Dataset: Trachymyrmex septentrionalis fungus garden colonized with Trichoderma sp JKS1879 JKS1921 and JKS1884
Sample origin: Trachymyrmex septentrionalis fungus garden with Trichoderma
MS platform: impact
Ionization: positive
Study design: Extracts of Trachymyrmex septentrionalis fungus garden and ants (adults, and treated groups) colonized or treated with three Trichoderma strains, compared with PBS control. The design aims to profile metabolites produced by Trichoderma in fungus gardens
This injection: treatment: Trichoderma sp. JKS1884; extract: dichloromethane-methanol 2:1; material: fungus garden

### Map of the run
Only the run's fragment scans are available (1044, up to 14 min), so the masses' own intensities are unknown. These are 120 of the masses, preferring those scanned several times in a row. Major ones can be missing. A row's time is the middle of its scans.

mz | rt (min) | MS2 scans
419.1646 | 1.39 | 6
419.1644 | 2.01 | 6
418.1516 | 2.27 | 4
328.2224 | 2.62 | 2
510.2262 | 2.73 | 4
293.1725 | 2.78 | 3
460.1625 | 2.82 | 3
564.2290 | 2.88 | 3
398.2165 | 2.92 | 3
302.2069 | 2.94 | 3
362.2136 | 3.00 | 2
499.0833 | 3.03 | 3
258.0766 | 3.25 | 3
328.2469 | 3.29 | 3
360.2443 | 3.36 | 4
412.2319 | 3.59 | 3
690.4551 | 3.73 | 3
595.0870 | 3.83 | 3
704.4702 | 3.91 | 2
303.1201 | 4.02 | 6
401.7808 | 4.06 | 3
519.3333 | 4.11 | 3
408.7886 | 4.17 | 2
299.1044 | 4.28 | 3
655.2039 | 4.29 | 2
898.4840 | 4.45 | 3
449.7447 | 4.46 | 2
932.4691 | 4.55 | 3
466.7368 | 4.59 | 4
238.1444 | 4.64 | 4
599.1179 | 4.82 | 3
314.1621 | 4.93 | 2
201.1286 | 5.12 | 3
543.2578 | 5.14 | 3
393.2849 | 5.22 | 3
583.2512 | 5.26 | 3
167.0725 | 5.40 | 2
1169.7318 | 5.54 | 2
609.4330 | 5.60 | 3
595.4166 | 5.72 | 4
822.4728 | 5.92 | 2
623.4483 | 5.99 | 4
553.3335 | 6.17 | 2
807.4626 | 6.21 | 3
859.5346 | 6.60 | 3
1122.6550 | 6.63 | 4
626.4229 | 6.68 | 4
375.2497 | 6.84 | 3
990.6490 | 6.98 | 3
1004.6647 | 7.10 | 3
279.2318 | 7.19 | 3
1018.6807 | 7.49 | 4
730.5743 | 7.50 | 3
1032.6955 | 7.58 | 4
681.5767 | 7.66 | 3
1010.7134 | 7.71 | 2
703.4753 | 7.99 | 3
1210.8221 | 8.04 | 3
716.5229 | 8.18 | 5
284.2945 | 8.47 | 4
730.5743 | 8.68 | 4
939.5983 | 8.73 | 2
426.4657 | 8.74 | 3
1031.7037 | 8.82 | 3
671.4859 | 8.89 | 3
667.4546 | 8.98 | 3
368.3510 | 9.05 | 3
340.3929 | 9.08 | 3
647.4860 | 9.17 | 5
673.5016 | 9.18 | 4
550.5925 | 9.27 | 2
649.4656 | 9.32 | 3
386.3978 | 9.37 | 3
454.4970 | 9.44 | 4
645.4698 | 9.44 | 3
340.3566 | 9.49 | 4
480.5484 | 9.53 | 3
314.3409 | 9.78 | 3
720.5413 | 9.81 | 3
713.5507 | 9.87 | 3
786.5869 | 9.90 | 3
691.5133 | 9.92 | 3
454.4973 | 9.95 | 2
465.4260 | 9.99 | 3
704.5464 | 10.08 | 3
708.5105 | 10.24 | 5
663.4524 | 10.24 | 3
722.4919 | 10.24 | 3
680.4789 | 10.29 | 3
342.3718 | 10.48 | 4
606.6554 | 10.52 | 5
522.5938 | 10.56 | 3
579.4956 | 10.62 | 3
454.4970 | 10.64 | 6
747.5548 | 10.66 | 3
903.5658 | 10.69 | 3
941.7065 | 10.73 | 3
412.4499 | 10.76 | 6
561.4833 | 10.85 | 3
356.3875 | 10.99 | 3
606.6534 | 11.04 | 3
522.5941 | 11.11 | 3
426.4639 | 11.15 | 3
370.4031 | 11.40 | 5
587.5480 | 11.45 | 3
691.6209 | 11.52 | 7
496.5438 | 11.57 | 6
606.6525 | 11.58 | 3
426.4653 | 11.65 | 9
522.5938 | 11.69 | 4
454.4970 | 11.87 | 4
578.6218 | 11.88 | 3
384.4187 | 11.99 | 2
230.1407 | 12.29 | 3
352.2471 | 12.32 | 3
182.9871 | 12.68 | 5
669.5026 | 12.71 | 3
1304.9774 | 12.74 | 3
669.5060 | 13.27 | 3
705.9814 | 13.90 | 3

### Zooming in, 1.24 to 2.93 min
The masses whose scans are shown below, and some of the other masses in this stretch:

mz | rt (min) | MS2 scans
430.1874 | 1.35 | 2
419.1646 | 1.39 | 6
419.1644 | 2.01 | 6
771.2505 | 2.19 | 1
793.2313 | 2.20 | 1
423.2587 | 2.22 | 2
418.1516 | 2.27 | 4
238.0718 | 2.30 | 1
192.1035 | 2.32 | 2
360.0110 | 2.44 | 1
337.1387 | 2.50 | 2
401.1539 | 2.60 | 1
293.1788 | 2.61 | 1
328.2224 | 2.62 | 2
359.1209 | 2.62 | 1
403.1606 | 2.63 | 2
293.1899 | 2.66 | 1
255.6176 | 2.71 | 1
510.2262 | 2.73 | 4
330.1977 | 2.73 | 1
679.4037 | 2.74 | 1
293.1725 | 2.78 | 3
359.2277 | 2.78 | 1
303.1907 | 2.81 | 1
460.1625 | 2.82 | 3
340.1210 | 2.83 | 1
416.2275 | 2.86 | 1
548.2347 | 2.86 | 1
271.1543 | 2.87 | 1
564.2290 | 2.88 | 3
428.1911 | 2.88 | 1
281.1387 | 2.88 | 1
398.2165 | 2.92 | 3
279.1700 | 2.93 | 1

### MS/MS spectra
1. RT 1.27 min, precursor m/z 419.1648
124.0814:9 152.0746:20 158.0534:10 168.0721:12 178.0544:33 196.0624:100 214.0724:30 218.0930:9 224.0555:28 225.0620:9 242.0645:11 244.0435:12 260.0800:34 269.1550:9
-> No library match. No confident formula.

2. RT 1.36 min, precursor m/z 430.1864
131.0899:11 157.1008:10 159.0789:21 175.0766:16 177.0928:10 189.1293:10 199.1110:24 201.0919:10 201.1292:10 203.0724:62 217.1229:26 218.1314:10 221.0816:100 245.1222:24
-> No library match. No confident formula.

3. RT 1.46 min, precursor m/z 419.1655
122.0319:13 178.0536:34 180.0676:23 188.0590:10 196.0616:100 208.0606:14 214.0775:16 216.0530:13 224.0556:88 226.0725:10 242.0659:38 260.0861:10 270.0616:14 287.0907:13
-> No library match. Candidate ion formulas, none certain: C17H27N2O10+ 0.31.

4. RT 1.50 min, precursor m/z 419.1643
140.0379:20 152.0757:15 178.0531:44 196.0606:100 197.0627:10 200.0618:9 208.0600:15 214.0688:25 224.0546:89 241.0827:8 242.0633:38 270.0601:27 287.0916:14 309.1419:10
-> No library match. Candidate ion formulas, none certain: C21H27N2O5S+ 0.23.

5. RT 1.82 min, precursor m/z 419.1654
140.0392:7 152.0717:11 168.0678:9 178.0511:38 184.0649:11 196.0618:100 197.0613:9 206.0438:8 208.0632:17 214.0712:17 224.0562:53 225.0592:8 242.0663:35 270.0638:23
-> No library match. Candidate ion formulas, none certain: C17H27N2O10+ 0.58. The first would be C17H26N2O10 as [M+H]+. Under C17H27N2O10+: assigned product ions: 270.0638 C11H12NO7+, 242.0663 C10H12NO6+, 224.0562 C10H10NO5+, 214.0712 C9H12NO5+, 208.0632 C10H10NO4+, 197.0613 C13H9O2+, 196.0618 C9H10NO4+, 178.0511 C9H8NO3+, 168.0678 C8H10NO3+, 152.0717 C8H10NO2+.

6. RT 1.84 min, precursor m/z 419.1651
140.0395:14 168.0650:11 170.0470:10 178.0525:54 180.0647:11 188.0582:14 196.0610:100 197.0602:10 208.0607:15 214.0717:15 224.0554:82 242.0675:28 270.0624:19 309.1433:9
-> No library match. Candidate ion formulas, none certain: C17H27N2O10+ 0.28.

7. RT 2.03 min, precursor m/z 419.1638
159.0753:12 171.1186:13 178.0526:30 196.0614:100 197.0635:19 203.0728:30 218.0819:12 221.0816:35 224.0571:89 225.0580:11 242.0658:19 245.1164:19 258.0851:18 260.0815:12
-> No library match. Candidate ion formulas, none certain: C21H27N2O5S+ 0.11. Low-mass fragments fit 171.1186 C13H15+.

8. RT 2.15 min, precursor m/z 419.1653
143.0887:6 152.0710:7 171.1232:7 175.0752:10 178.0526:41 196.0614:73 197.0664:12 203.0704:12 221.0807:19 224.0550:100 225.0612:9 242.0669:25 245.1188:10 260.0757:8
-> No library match. Candidate ion formulas, none certain: C17H27N2O10+ 0.29.

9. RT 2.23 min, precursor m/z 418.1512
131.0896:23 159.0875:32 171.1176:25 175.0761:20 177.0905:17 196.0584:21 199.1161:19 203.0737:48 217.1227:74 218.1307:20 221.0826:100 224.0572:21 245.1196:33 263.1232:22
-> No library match. No confident formula. Low-mass fragments fit 171.1176 C13H15+.

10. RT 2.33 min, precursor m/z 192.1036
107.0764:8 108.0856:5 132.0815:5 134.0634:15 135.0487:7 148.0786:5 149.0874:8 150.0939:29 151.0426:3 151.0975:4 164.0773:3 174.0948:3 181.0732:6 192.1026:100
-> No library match. No confident formula. Mass differences fit H2O to 174.0948, C2H2O to 150.0939. Low-mass fragments fit 132.0815 C9H10N+.

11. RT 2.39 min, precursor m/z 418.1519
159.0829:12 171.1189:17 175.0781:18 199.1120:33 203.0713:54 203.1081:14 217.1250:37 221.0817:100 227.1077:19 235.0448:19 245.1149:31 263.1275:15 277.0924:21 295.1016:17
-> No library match. No confident formula. Low-mass fragments fit 171.1189 C13H15+.

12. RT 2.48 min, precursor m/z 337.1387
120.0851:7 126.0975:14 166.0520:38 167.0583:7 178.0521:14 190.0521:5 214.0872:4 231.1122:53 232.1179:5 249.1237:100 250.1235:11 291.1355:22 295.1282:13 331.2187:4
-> Likely formula C16H20N2O6 ([M+H]+, ion C16H21N2O6+). (p = 0.84).
Peak assignments: 166.0520 C8H8NO3+ (C8H13NO3 lost); 178.0521 C9H8NO3+ (C7H13NO3 lost); 190.0521 C10H8NO3+ (C6H13NO3 lost); 214.0872 C13H12NO2+ (C3H9NO4 lost); 249.1237 C13H17N2O3+ (C3H4O3 lost); 291.1355 C15H19N2O4+ (CH2O2 lost); 295.1282 C14H19N2O5+ (C2H2O lost)

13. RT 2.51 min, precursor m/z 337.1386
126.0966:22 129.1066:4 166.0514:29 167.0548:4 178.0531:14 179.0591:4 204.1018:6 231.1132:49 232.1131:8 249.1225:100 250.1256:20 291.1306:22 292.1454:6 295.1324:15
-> Likely formula C16H20N2O6 ([M+H]+, ion C16H21N2O6+).

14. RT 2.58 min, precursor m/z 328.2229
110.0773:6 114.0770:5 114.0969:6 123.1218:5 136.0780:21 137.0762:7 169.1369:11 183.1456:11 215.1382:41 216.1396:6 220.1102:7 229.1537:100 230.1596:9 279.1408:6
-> Ion formula probably C16H30N3O4+. A better scan would help confirm this.

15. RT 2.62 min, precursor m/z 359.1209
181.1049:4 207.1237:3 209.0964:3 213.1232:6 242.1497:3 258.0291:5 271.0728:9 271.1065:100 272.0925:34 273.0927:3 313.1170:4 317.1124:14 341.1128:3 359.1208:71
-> Likely formula C16H20N2O6 ([M+Na]+, ion C16H20N2NaO6+). Another ion of the same compound would help confirm this. (p = 0.73).
Peak assignments: 271.0728 C14H11N2O4+; 271.1065 C13H16N2NaO3+ (C3H4O3 lost); 317.1124 C14H18N2NaO5+ (C2H2O lost); 359.1208 C16H20N2NaO6+ precursor

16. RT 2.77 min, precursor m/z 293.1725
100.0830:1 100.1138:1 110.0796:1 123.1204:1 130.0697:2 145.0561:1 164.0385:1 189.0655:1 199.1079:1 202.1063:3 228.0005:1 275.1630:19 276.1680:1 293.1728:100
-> Likely formula C15H26O4 ([M+Na]+, ion C15H26NaO4+). A better scan would help confirm this. (p = 0.72).
Peak assignments: 275.1630 C15H24NaO3+ (H2O lost); 293.1728 C15H26NaO4+ precursor

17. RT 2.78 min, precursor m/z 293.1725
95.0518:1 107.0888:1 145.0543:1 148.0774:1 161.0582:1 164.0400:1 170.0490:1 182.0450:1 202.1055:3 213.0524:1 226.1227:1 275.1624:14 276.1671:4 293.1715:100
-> Ion formula probably C15H26NaO4+. A better scan would help confirm this. (p = 0.82).
Peak assignments: 161.0582 C8H10NaO2+ (C7H16O2 lost); 275.1624 C15H24NaO3+ (H2O lost); 293.1715 C15H26NaO4+ precursor

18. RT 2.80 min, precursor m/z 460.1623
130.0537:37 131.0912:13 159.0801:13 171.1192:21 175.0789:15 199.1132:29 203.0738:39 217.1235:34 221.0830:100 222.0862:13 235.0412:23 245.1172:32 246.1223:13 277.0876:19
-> Ion formula probably C20H30NO9S+. (p = 0.51).
Peak assignments: 159.0801 C11H11O+; 175.0789 C8H15O2S+; 199.1132 C14H15O+; 203.0738 C9H15O3S+; 217.1235 C14H17O2+; 221.0830 C12H13O4+; 245.1172 C15H17O3+; 277.0876 C18H13O3+

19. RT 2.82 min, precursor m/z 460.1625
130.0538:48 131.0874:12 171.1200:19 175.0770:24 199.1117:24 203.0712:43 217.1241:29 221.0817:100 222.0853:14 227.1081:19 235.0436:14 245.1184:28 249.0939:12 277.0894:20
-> Ion formula probably C20H30NO9S+. (p = 0.51).
Peak assignments: 131.0874 C10H11+; 171.1200 C10H19S+; 175.0770 C11H11O2+; 199.1117 C14H15O+; 203.0712 C12H11O3+; 217.1241 C14H17O2+; 221.0817 C12H13O4+; 227.1081 C15H15O2+; 235.0436 C12H11O3S+; 245.1184 C15H17O3+

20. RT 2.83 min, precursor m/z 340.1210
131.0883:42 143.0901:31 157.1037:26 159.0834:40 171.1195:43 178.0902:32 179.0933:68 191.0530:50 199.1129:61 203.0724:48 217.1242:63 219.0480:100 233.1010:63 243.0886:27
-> Ion formula probably C16H22NO5S+. (p = 0.51).
Peak assignments: 143.0901 C8H15S+ (C8H7NO5 lost); 159.0834 C8H15OS+ (C8H7NO4 lost); 178.0902 C7H16NO2S+ (C9H6O3 lost); 179.0933 C7H15O5+ (C9H7NS lost); 191.0530 C11H11OS+ (C5H11NO4 lost); 199.1129 C14H15O+ (C2H7NO4S lost); 203.0724 C12H11O3+ (C4H11NO2S lost); 217.1242 C14H17O2+ (C2H5NO3S lost); 219.0480 C12H11O2S+ (C4H11NO3 lost); 233.1010 C14H17OS+ (C2H5NO4 lost); 243.0886 C14H13NO3+•

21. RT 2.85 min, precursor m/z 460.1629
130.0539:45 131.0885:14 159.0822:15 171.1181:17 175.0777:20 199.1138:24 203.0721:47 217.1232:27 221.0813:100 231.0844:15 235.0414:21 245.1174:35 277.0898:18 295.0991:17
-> Ion formula probably C20H30NO9S+. (p = 0.51).
Peak assignments: 131.0885 C7H15S+; 159.0822 C11H11O+; 171.1181 C13H15+; 175.0777 C11H11O2+; 199.1138 C14H15O+; 203.0721 C12H11O3+; 217.1232 C14H17O2+; 221.0813 C12H13O4+; 231.0844 C14H15OS+; 245.1174 C15H17O3+; 277.0898 C15H17O3S+ (C5H13NO6 lost); 295.0991 C18H15O4+

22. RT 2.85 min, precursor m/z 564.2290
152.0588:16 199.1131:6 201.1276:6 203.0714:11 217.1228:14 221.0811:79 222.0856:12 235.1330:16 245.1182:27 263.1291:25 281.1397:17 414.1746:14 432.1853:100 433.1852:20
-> Ion formula probably C25H34N5O10+. (p = 0.79).
Peak assignments: 152.0588 C7H8N2O2+•; 199.1131 C14H15O+; 201.1276 C14H17O+; 203.0714 C12H11O3+; 217.1228 C14H17O2+; 221.0811 C12H13O4+; 235.1330 C14H19O3+; 245.1182 C15H17O3+; 414.1746 C17H26N4O8+•; 432.1853 C17H28N4O9+•

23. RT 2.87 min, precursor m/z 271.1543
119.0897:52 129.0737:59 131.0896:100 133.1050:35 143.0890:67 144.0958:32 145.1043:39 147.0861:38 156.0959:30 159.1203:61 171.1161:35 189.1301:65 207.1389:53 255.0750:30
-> Ion formula probably C14H23O5+. A better scan would help confirm this. Much of the strong signal is not assigned to this ion.

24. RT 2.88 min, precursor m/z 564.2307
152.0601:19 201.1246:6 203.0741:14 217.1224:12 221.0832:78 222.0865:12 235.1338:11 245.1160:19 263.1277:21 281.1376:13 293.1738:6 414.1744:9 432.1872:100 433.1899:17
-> Ion formula probably C25H34N5O10+. (p = 0.79).
Peak assignments: 152.0601 C7H8N2O2+•; 201.1246 C9H17N2O3+; 203.0741 C15H9N+•; 235.1338 C14H19O3+; 245.1160 C10H17N2O5+; 281.1376 C10H21N2O7+; 293.1738 C12H25N2O6+

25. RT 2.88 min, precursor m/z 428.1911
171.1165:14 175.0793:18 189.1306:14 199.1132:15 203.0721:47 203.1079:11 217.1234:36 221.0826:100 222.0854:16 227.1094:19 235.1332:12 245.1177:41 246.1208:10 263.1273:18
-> Likely formula C20H26O9 ([M+NH4]+, ion C20H30NO9+). (p = 0.84).
Peak assignments: 171.1165 C13H15+; 199.1132 C14H15O+; 203.0721 C12H11O3+; 203.1079 C13H15O2+; 217.1234 C14H17O2+; 221.0826 C12H13O4+; 227.1094 C15H15O2+; 235.1332 C14H19O3+ (C6H11NO6 lost); 245.1177 C15H17O3+ (C5H13NO6 lost); 263.1273 C15H19O4+ (C5H11NO5 lost)

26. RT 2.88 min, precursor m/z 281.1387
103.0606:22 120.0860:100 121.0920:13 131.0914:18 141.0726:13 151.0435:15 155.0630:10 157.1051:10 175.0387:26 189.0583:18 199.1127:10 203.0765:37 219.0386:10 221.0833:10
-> Ion formula probably C15H21O5+. Another ion of the same compound would help confirm this. Much of the strong signal is not assigned to this ion.

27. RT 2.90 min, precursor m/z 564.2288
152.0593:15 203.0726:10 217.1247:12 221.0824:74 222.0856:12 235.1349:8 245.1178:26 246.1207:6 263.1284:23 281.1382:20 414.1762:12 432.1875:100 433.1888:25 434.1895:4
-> Ion formula probably C25H34N5O10+. (p = 0.79).
Peak assignments: 152.0593 C7H8N2O2+•; 203.0726 C12H11O3+; 217.1247 C14H17O2+; 235.1349 C14H19O3+; 245.1178 C15H17O3+; 263.1284 C15H19O4+

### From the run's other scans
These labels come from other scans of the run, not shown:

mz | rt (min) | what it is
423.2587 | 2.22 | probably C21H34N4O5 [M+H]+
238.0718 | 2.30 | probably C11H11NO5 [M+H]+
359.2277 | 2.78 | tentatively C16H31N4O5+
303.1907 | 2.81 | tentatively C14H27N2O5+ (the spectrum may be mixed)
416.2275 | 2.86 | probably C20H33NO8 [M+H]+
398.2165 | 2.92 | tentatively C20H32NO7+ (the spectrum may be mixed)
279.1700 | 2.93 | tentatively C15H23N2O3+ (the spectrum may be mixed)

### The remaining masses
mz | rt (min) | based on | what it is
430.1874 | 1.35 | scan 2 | unlabelled
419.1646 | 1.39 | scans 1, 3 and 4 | unlabelled
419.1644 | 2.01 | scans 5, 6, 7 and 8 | unlabelled
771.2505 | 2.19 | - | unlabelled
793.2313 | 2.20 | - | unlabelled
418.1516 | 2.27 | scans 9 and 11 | unlabelled
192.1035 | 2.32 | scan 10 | unlabelled
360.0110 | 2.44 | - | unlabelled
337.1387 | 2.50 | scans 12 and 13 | probably C16H20N2O6 [M+H]+
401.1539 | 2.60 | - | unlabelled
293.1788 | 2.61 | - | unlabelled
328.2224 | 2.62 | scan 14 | tentatively C16H30N3O4+
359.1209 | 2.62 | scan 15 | probably C16H20N2O6 [M+Na]+
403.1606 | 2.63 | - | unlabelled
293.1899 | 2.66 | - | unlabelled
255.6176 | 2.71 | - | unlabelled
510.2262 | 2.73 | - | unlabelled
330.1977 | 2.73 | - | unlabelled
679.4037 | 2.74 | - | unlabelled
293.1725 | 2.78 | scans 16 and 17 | probably C15H26O4 [M+Na]+
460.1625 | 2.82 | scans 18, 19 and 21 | tentatively C20H30NO9S+
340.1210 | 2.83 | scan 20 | tentatively C16H22NO5S+
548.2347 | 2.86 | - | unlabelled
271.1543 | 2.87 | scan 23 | tentatively C14H23O5+ (the spectrum may be mixed)
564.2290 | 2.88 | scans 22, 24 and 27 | tentatively C25H34N5O10+
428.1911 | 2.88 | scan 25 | probably C20H26O9 [M+NH4]+
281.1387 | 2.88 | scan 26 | tentatively C15H21O5+ (the spectrum may be mixed)